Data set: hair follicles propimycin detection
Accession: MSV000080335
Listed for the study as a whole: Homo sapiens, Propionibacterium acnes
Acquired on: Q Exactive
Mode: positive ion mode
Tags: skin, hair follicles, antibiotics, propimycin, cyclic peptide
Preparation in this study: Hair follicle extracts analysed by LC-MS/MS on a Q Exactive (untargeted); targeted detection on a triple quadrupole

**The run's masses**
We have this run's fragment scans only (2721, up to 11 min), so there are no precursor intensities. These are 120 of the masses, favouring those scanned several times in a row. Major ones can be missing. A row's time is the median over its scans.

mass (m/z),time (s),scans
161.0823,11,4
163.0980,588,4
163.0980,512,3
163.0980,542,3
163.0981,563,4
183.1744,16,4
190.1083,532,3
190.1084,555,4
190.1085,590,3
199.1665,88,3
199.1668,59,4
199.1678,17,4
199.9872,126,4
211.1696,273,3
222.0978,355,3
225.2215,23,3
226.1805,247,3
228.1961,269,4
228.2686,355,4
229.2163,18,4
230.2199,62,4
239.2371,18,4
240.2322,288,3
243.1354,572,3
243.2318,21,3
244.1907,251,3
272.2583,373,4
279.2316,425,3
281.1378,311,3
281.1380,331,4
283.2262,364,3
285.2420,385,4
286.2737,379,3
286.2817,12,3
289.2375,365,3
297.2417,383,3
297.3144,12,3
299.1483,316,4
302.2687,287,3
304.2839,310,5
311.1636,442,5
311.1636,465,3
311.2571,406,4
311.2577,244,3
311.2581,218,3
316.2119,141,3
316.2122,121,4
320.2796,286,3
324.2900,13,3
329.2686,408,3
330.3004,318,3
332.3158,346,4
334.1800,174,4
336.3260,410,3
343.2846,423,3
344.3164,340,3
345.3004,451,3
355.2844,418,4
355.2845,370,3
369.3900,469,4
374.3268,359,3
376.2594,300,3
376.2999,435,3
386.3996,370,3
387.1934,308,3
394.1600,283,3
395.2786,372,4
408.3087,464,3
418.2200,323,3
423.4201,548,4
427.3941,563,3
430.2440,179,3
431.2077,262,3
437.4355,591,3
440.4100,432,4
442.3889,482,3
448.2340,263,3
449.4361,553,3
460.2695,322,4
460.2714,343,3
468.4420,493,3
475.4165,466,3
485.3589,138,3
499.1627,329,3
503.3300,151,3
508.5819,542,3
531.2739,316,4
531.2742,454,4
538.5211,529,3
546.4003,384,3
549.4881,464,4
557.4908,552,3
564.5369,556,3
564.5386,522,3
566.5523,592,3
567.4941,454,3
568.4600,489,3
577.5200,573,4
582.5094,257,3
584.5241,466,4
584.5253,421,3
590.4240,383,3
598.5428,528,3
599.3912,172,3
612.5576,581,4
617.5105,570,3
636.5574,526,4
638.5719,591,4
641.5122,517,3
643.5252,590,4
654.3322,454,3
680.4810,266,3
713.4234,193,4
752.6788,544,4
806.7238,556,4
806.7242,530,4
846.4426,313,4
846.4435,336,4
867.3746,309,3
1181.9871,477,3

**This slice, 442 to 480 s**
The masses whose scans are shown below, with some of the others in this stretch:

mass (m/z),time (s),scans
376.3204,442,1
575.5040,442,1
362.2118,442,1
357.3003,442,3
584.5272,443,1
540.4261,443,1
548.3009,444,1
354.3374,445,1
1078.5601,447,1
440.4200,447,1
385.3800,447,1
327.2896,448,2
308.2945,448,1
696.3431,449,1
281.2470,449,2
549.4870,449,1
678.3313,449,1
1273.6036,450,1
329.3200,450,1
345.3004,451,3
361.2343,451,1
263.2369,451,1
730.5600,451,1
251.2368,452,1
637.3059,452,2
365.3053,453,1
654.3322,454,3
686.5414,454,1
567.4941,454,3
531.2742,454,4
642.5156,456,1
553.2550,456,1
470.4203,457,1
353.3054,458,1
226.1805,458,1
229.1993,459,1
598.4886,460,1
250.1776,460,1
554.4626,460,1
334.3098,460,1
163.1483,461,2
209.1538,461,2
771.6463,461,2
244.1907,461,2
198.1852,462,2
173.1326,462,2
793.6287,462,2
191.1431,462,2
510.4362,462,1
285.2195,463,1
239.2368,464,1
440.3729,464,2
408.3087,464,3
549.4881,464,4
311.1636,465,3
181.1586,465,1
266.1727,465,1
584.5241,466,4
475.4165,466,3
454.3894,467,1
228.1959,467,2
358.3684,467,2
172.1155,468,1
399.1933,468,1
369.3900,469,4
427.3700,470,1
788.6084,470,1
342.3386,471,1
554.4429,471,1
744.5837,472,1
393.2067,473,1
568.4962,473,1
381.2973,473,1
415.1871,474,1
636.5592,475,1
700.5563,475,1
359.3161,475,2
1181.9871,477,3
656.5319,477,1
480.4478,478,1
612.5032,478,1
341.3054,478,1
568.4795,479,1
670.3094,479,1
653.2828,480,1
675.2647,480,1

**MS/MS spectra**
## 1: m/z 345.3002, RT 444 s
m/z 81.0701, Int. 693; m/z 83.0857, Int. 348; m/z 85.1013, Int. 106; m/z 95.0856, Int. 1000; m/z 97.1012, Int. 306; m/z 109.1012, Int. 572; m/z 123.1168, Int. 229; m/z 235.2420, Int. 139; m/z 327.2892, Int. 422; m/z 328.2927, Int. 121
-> Mass differences fit H2O to 327.2892. Peaks explained: 327.2892 C20H39O3+, 109.1012 C8H13+, 97.1012 C7H13+, 95.0856 C7H11+, 83.0857 C6H11+, 81.0701 C6H9+. Ion C20H41O4+, likely [M+H]+ of C20H40O4; structure open. Class: Glycerolipids.

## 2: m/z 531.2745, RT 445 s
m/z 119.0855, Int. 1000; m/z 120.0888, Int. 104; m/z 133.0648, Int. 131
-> By mass alone: 119.0855 C9H11+. Formula candidates: C25H43N2O8S+ 0.12. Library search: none.

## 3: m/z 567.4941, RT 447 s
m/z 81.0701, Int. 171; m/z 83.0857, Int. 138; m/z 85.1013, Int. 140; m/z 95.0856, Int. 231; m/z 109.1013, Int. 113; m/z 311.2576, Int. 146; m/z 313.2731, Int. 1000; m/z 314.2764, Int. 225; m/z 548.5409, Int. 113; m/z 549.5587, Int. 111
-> By mass alone: 109.1013 C8H13+, 95.0856 C7H11+, 85.1013 C6H13+, 83.0857 C6H11+, 81.0701 C6H9+. No formula scored well. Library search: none.

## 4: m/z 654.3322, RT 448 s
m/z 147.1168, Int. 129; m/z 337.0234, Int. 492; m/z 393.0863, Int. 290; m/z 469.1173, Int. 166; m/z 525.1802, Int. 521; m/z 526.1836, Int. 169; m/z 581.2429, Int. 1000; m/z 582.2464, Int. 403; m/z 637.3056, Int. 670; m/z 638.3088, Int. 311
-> Mass differences fit NH3 to 637.3056. Assigned ions: 637.3056 C33H51O8P2+, 581.2429 C29H43O8P2+. [M+NH4]+ of C33H50O8P2; best candidate, uncertain: CC(C)(C)c1ccc(OP2(=O)OCC3(CO2)COP(=O)(Oc2ccc(C(C)(C)C)cc2C(C)(C)C)OC3)c(C(C)(C)C)c1.
Structure candidates for C33H50O8P2 [M+NH4]+, most likely first:
- CC(C)(C)c1ccc(OP2(=O)OCC3(CO2)COP(=O)(Oc2ccc(C(C)(C)C)cc2C(C)(C)C)OC3)c(C(C)(C)C)c1 0.64
- none of these 0.36

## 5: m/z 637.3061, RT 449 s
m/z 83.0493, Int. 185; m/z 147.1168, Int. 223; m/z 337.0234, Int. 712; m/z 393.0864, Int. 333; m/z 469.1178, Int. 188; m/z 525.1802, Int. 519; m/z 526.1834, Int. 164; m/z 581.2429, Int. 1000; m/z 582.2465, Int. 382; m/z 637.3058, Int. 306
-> Appears at about the same time as scan 4, and together they fit one molecule, C33H50O8P2, as [M+NH4]+ there and [M+H]+ here. That would make the ion C33H51O8P2+.
Structure candidates for C33H50O8P2 [M+H]+, most likely first:
- CC(C)(C)c1ccc(OP2(=O)OCC3(CO2)COP(=O)(Oc2ccc(C(C)(C)C)cc2C(C)(C)C)OC3)c(C(C)(C)C)c1 0.47
- none of these 0.53

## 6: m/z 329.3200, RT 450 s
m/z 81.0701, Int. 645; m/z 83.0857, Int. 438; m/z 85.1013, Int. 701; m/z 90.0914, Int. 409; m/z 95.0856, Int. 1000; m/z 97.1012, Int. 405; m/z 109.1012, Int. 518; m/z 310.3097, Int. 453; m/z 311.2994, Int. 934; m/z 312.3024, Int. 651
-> By mass alone: 109.1012 C8H13+, 95.0856 C7H11+, 85.1013 C6H13+, 83.0857 C6H11+, 81.0701 C6H9+. No formula scored well. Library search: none.

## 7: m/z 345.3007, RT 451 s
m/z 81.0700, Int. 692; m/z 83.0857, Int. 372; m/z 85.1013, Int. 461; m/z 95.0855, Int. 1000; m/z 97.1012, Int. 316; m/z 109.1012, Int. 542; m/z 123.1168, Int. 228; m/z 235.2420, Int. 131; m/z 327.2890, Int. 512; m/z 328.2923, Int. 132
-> Mass differences fit H2O to 327.2890. Assigned product ions: 327.2890 C20H39O3+, 109.1012 C8H13+, 95.0855 C7H11+, 85.1013 C6H13+, 83.0857 C6H11+, 81.0700 C6H9+. Ion C20H41O4+, likely [M+H]+ of C20H40O4; structure open. Class: Glycerolipids.

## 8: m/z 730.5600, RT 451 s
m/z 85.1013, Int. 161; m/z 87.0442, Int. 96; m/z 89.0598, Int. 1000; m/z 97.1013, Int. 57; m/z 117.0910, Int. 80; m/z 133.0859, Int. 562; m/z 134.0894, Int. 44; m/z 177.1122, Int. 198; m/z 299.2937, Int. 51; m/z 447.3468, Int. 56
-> By mass alone: 97.1013 C7H13+, 89.0598 C4H9O2+, 87.0442 C4H7O2+, 85.1013 C6H13+. Commonly read as 89.0598 (polyethylene glycol unit), though other structures fit. No formula scored well. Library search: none.

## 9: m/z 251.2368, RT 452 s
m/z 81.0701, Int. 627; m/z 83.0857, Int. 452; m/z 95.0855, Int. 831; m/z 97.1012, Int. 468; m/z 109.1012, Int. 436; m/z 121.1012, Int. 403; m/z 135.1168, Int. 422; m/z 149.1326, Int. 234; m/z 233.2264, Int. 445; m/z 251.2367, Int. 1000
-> Fragment formulas: 233.2264 C17H29+, 109.1012 C8H13+, 97.1012 C7H13+, 95.0855 C7H11+, 83.0857 C6H11+, 81.0701 C6H9+. Ion formula C17H31O+; adduct and structure open.

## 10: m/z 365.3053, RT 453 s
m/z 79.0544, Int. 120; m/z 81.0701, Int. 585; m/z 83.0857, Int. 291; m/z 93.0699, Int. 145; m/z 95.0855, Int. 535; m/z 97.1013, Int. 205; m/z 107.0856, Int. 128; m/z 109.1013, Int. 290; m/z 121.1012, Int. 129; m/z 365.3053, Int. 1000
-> Ion formula C23H41O3+; adduct and structure open.

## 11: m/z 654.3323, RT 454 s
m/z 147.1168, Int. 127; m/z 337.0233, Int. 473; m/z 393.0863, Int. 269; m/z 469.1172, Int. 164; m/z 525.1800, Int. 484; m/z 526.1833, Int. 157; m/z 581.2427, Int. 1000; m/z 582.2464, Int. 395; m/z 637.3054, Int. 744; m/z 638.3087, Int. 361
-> Mass differences fit NH3 to 637.3054. Assigned ions: 637.3054 C33H51O8P2+, 581.2427 C29H43O8P2+, 525.1800 C25H35O8P2+, 469.1172 C21H27O8P2+, 393.0863 C15H23O8P2+, 337.0233 C11H15O8P2+. [M+NH4]+ of C33H50O8P2; best candidate, uncertain: CC(C)(C)c1ccc(OP2(=O)OCC3(CO2)COP(=O)(Oc2ccc(C(C)(C)C)cc2C(C)(C)C)OC3)c(C(C)(C)C)c1.
Structure candidates for C33H50O8P2 [M+NH4]+, most likely first:
- CC(C)(C)c1ccc(OP2(=O)OCC3(CO2)COP(=O)(Oc2ccc(C(C)(C)C)cc2C(C)(C)C)OC3)c(C(C)(C)C)c1 0.64
- none of these 0.36

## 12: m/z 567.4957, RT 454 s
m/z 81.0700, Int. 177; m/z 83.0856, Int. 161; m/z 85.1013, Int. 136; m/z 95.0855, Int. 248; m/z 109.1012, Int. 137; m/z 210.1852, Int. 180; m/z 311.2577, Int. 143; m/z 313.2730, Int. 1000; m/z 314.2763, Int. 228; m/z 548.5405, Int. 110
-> Tentative composition C35H67O5+. Another ion of the same compound would help confirm this.

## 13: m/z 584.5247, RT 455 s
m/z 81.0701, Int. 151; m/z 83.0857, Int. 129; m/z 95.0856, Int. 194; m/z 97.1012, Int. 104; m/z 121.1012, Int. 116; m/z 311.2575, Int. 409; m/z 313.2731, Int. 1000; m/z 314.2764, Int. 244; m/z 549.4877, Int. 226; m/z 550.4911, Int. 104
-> Level 3: DG 16:0_16:1 | C35H66O5 | [M+NH4]+.

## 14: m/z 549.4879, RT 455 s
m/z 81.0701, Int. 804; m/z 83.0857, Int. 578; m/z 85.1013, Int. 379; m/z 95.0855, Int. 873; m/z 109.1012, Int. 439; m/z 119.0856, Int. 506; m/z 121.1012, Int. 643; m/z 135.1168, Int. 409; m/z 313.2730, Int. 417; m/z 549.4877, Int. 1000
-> Elutes with scan 13, and the two masses fit one molecule, C35H66O5, as [M+NH4]+ there and [M+H-H2O]+ here. That would make the ion C35H65O4+.

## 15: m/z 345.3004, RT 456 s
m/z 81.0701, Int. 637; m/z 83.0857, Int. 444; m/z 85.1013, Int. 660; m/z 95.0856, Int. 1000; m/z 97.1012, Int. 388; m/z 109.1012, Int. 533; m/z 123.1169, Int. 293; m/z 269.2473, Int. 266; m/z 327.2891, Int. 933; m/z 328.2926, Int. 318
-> Mass differences fit H2O to 327.2891. Ion C20H41O4+, likely [M+H]+ of C20H40O4; structure open.

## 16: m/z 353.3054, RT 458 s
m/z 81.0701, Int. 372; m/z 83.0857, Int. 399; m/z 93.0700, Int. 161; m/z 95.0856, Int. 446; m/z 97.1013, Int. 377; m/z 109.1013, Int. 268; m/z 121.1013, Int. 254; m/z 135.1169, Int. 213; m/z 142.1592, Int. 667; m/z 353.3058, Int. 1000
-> Ion formula C22H41O3+; adduct and structure open.

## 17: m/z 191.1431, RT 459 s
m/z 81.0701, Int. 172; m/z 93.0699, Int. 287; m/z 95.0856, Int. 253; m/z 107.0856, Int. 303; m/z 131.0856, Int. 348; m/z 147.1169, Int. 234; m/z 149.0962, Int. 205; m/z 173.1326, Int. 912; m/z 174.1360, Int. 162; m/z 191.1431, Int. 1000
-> Ion formula C13H19O+; adduct and structure open.

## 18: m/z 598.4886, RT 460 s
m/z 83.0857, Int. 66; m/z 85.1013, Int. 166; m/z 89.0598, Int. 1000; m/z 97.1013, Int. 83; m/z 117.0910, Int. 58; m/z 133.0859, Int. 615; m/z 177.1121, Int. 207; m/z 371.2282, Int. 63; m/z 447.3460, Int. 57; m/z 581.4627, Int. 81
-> Assigned product ions: 97.1013 C7H13+, 85.1013 C6H13+. Tentatively CCCCCCCCCCCCCCCOCCOCCOCCOCCOCCOCCOCCOCCO or a related isomer (C31H64O9, [M+NH4]+). Class: Organooxygen compounds.

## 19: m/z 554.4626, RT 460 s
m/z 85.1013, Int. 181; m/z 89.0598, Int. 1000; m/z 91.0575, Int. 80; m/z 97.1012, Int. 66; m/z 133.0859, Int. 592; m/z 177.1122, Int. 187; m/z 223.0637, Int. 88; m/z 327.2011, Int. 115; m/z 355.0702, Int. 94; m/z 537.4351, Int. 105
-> Ion C29H64NO8+, likely [M+NH4]+ of C29H60O8; structure open.
Structure candidates for C29H60O8 [M+NH4]+, most likely first:
- CCCCCCCCCCCCCCCOCCOCCOCCOCCOCCOCCOCCO 0.48
- none of these 0.52

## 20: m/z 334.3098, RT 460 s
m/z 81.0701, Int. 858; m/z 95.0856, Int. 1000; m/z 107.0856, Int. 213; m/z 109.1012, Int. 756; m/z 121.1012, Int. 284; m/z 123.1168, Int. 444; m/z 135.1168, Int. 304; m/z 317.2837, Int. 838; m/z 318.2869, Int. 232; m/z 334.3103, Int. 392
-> Ion formula C22H40NO+; adduct and structure open.

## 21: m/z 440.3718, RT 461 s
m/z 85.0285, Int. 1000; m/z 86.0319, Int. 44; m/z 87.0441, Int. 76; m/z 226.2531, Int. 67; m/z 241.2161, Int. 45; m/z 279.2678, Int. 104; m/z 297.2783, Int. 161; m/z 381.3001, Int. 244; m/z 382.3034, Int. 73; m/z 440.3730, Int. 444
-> acylcarnitine; CAR 19:1; C26H49NO4; [M+H]+. The chain is known only by its carbons and double bonds.

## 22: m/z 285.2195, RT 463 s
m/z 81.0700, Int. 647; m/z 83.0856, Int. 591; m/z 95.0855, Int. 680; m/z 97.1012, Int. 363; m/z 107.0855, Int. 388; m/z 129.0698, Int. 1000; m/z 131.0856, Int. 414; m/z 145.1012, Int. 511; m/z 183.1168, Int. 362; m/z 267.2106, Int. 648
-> By mass alone: 145.1012 C11H13+, 129.0698 C10H9+, 95.0855 C7H11+, 83.0856 C6H11+, 81.0700 C6H9+. No formula scored well. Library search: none.

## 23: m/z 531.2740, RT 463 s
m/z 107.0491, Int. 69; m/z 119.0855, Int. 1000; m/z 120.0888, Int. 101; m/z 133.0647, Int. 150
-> By mass alone: 119.0855 C9H11+. Formula candidates: C25H43N2O8S+ 0.27. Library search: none.

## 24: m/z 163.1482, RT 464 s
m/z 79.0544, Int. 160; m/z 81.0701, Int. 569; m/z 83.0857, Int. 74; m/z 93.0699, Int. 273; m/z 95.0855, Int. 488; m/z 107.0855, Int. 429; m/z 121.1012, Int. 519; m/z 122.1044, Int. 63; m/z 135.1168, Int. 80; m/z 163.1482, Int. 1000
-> Ion formula C12H19+; adduct and structure open.

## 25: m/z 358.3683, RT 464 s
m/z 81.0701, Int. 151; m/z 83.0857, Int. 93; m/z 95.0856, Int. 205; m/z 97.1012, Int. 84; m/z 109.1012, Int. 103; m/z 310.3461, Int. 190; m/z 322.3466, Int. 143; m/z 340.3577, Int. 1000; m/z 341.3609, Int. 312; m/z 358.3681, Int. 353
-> Ion C22H48NO2+, likely [M+H]+ of C22H47NO2; structure open.

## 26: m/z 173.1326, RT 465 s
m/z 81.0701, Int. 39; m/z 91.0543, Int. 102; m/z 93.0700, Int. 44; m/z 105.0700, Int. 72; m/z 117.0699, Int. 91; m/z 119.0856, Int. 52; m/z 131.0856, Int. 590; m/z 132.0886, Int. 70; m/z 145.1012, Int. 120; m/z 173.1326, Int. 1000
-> Ion formula C13H17+; adduct and structure open.

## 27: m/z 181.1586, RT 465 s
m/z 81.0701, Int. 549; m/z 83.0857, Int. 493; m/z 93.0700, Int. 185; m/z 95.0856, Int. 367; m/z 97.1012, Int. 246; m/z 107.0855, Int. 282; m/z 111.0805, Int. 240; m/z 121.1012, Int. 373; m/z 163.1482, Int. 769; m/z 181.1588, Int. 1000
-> Ion formula C12H21O+; adduct and structure open.

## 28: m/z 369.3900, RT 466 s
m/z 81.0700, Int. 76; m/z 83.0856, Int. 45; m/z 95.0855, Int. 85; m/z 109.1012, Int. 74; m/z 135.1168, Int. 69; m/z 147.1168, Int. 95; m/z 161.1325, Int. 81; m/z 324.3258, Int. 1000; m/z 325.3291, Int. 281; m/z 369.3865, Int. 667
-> By mass alone: 161.1325 C12H17+, 147.1168 C11H15+, 109.1012 C8H13+, 95.0855 C7H11+, 81.0700 C6H9+. No formula scored well. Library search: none.

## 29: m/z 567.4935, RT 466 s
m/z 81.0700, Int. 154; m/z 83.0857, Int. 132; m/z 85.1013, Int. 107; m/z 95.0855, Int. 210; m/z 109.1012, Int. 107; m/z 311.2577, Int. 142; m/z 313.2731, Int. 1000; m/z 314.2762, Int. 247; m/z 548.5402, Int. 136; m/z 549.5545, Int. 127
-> By mass alone: 109.1012 C8H13+, 95.0855 C7H11+, 85.1013 C6H13+, 83.0857 C6H11+, 81.0700 C6H9+. No formula scored well. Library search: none.

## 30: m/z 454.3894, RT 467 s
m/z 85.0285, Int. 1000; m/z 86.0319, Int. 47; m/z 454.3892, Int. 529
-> Level 3: CAR 20:1 | C27H51NO4 | [M+H]+.

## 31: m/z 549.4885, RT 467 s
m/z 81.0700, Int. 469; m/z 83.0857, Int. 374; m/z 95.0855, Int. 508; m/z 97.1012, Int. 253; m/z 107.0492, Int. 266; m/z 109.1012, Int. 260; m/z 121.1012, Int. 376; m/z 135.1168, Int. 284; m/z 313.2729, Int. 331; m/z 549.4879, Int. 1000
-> This mass peaks at the same time as that of scan 13, and together they fit one molecule, C35H66O5, as [M+NH4]+ there and [M+H-H2O]+ here. The ion is then C35H65O4+.

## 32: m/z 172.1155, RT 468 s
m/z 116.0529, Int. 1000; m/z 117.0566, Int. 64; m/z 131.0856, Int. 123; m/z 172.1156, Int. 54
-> Mass differences fit C4H8 to 116.0529. Ion C9H18NS+, likely [M+H]+ of C9H17NS; structure open.

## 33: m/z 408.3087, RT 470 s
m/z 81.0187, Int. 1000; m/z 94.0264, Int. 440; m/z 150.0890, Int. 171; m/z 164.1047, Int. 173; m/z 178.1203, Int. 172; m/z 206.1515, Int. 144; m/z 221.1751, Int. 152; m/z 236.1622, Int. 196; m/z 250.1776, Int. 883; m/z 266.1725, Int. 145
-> No formula scored well. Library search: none.

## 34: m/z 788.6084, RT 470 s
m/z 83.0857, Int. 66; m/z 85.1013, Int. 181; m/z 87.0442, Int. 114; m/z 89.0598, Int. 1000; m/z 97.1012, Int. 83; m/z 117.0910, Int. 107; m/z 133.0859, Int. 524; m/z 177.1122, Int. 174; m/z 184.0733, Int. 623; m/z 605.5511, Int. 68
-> By mass alone: 97.1012 C7H13+, 89.0598 C4H9O2+, 87.0442 C4H7O2+, 85.1013 C6H13+, 83.0857 C6H11+. Commonly read as 89.0598 (polyethylene glycol unit), though other structures fit. No formula scored well. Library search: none.

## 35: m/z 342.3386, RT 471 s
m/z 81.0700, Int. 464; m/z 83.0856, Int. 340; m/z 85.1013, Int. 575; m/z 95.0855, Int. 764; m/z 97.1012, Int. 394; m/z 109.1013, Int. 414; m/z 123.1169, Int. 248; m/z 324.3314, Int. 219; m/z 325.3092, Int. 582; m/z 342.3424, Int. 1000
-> Fragments: 325.3092 C21H41O2+, 109.1013 C8H13+, 97.1012 C7H13+, 95.0855 C7H11+, 85.1013 C6H13+, 81.0700 C6H9+. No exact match. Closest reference: Heptadecanoyl Ethanolamide, CCCCCCCCCCCCCCCCC(=O)NCCO ([M+H]+ 314.3054), shifted by +28.0313 (+C2H4). Likely C21H43NO2, observed as [M+H]+. Probably C2H4 more (chain two carbons longer, or two methyls); the site is not known. The formula is firmer than the structure.

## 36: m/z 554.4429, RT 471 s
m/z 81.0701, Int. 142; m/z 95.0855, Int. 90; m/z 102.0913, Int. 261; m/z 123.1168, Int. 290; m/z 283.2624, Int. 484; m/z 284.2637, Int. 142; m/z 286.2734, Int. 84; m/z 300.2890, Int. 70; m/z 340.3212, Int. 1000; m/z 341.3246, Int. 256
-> Ion formula C32H60NO6+; adduct and structure open. Class: Fatty Acyls.

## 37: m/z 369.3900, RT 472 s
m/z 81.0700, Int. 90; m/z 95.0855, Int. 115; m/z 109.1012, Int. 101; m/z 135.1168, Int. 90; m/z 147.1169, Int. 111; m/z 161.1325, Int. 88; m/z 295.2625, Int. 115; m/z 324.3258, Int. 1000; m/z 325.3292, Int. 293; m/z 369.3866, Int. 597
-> By mass alone: 161.1325 C12H17+, 147.1169 C11H15+, 109.1012 C8H13+, 95.0855 C7H11+, 81.0700 C6H9+. No formula scored well. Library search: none.

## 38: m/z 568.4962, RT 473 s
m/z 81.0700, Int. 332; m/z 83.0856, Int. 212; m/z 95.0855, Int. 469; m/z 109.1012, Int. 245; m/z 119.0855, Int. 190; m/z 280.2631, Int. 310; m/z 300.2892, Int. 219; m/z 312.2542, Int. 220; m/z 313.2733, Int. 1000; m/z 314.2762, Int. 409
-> Ion C34H66NO5+, likely [M+H]+ of C34H65NO5; structure open.

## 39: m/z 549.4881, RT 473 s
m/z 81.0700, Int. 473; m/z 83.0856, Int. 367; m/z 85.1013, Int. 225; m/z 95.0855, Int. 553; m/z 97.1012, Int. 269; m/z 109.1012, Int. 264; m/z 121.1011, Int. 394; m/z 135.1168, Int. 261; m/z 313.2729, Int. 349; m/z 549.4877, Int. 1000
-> This mass peaks at the same time as that of scan 13, and the two masses fit one molecule, C35H66O5, as [M+NH4]+ there and [M+H-H2O]+ here. So this ion is probably C35H65O4+.

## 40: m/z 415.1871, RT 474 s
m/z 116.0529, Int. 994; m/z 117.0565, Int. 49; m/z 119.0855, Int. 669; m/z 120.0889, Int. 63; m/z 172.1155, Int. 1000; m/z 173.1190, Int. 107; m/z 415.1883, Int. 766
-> Tentative composition C18H36N2NaOS3+. Another ion of the same compound would help confirm this.

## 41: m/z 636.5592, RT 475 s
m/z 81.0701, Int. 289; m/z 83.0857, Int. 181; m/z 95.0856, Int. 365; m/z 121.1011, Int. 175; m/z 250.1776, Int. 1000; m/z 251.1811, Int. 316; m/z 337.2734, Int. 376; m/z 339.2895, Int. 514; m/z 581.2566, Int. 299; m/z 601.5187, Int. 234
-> Fragments: 601.5187 C39H69O4+, 339.2895 C21H39O3+, 337.2734 C21H37O3+, 95.0856 C7H11+, 83.0857 C6H11+, 81.0701 C6H9+. Fragments are those of a diacylglycerol. Mass fits DG 18:1_18:2, C39H70O5, as [M+NH4]+.

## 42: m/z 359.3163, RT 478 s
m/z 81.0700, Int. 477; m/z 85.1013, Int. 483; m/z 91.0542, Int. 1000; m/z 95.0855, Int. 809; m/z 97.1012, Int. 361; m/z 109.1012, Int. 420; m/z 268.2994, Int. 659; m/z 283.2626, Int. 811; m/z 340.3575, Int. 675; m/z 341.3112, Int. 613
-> A weak lead: MG 18:0, C21H42O4, [M+H]+.

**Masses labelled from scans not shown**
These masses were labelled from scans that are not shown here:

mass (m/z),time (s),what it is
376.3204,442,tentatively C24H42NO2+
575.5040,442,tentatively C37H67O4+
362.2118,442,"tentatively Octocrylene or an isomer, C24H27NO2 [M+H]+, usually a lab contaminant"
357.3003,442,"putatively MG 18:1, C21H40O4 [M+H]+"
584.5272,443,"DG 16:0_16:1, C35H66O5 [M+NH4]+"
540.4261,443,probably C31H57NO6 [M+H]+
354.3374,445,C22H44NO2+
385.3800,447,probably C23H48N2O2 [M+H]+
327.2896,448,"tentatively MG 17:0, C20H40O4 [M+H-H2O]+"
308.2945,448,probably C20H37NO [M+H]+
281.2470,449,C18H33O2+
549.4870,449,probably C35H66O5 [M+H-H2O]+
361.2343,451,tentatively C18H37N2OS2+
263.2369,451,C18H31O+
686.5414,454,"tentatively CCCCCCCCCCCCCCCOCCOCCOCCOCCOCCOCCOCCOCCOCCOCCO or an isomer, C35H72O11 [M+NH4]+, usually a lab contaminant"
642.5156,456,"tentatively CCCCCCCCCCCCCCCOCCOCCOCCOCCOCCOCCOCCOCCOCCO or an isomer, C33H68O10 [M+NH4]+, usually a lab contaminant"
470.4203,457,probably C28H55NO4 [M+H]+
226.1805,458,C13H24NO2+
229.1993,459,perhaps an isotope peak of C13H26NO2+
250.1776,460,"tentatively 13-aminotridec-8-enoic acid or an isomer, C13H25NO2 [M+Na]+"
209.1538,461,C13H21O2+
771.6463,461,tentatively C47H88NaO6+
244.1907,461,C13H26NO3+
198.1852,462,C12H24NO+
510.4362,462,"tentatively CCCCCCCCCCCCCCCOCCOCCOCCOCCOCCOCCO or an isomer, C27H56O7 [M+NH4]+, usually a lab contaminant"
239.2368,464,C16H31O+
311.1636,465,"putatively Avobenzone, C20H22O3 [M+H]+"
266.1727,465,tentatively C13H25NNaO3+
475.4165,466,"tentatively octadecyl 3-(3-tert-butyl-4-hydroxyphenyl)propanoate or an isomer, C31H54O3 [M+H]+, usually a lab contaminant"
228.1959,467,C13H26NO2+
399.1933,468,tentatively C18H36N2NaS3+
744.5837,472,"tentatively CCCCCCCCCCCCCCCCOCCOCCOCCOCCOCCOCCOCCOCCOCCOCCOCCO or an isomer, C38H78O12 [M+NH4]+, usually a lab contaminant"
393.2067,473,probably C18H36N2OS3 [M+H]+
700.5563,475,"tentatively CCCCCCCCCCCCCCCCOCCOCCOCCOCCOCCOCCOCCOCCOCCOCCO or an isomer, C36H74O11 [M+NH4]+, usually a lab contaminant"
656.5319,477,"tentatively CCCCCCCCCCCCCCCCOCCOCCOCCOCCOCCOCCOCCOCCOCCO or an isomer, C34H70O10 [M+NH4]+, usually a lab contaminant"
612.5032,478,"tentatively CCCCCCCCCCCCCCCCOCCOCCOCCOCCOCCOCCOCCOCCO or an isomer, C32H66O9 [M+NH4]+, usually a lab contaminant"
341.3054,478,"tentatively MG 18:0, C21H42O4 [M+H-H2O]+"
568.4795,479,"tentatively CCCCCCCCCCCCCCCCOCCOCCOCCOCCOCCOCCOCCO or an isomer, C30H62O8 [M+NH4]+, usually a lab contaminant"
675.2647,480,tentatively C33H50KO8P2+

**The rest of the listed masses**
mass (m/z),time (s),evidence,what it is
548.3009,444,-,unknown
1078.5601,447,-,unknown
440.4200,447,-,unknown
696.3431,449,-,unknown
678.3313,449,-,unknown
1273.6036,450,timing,"probably [2M+H]+ of the molecule that gives 654.3322 (C33H50O8P2), usually a lab contaminant"
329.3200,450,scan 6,unknown
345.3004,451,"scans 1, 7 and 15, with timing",probably [M+H]+ of the molecule that gives 327.2896 (tentatively MG 17:0)
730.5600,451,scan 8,unknown
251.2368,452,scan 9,C17H31O+
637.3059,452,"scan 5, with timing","probably [M+H]+ of the molecule that gives 654.3322 (C33H50O8P2), usually a lab contaminant"
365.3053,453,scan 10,C23H41O3+
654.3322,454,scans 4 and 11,"tentatively CC(C)(C)c1ccc(OP2(=O)OCC3(CO2)COP(=O)(Oc2ccc(C(C)(C)C)cc2C(C)(C)C)OC3)c(C(C)(C)C)c1, C33H50O8P2 [M+NH4]+, usually a lab contaminant"
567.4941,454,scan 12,tentatively C35H67O5+
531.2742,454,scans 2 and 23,unknown
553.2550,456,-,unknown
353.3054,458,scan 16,C22H41O3+
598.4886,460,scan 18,"tentatively CCCCCCCCCCCCCCCOCCOCCOCCOCCOCCOCCOCCOCCO or an isomer, C31H64O9 [M+NH4]+, usually a lab contaminant"
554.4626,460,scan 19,"probably C29H60O8 [M+NH4]+, in a PEG-type series, so probably a contaminant"
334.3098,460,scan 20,C22H40NO+
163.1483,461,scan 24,C12H19+
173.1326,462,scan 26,C13H17+
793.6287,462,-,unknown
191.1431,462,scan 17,C13H19O+
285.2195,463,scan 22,unknown
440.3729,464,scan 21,"CAR 19:1, C26H49NO4 [M+H]+"
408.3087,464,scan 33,unknown
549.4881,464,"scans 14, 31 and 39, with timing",probably [M+H-H2O]+ of the molecule that gives 584.5241 (DG 16:0_16:1)
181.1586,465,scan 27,C12H21O+
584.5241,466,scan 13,"DG 16:0_16:1, C35H66O5 [M+NH4]+"
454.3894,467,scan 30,"CAR 20:1, C27H51NO4 [M+H]+"
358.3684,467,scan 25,probably C22H47NO2 [M+H]+
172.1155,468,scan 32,probably C9H17NS [M+H]+
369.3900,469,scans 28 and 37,unknown
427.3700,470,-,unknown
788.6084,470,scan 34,unknown
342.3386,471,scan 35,probably C21H43NO2 [M+H]+
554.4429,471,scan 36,C32H60NO6+
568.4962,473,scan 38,probably C34H65NO5 [M+H]+
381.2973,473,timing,probably [M+Na]+ of the molecule that gives 341.3054 (tentatively MG 18:0)
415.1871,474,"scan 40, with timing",probably [M+Na]+ of the molecule that gives 393.2067 (C18H36N2OS3)
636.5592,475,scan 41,"DG 18:1_18:2, C39H70O5 [M+NH4]+"
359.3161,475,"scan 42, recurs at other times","tentatively MG 18:0, C21H42O4 [M+H]+ (perhaps background, or a peak's tail)"
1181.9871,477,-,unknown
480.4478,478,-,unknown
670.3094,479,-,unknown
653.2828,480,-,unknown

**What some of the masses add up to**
- At 448 s, 2 masses probably come from one molecule, tentatively MG 17:0 (C20H40O4): 327.2896 [M+H-H2O]+ and 345.3004 [M+H]+.
- At 454 s, 3 masses probably come from one molecule, tentatively CC(C)(C)c1ccc(OP2(=O)OCC3(CO2)COP(=O)(Oc2ccc(C(C)(C)C)cc2C(C)(C)C)OC3)c(C(C)(C)C)c1 (C33H50O8P2), usually a lab contaminant: 654.3322 [M+NH4]+, 637.3059 [M+H]+ and 1273.6036 [2M+H]+.
- At 466 s, 2 masses probably come from one molecule, DG 16:0_16:1 (C35H66O5): 584.5241 [M+NH4]+ and 549.4881 [M+H-H2O]+.
- At 473 s, 2 masses probably come from one molecule, C18H36N2OS3: 393.2067 [M+H]+ and 415.1871 [M+Na]+.
- At 478 s, 2 masses probably come from one molecule, tentatively MG 18:0 (C21H42O4): 341.3054 [M+H-H2O]+ and 381.2973 [M+Na]+.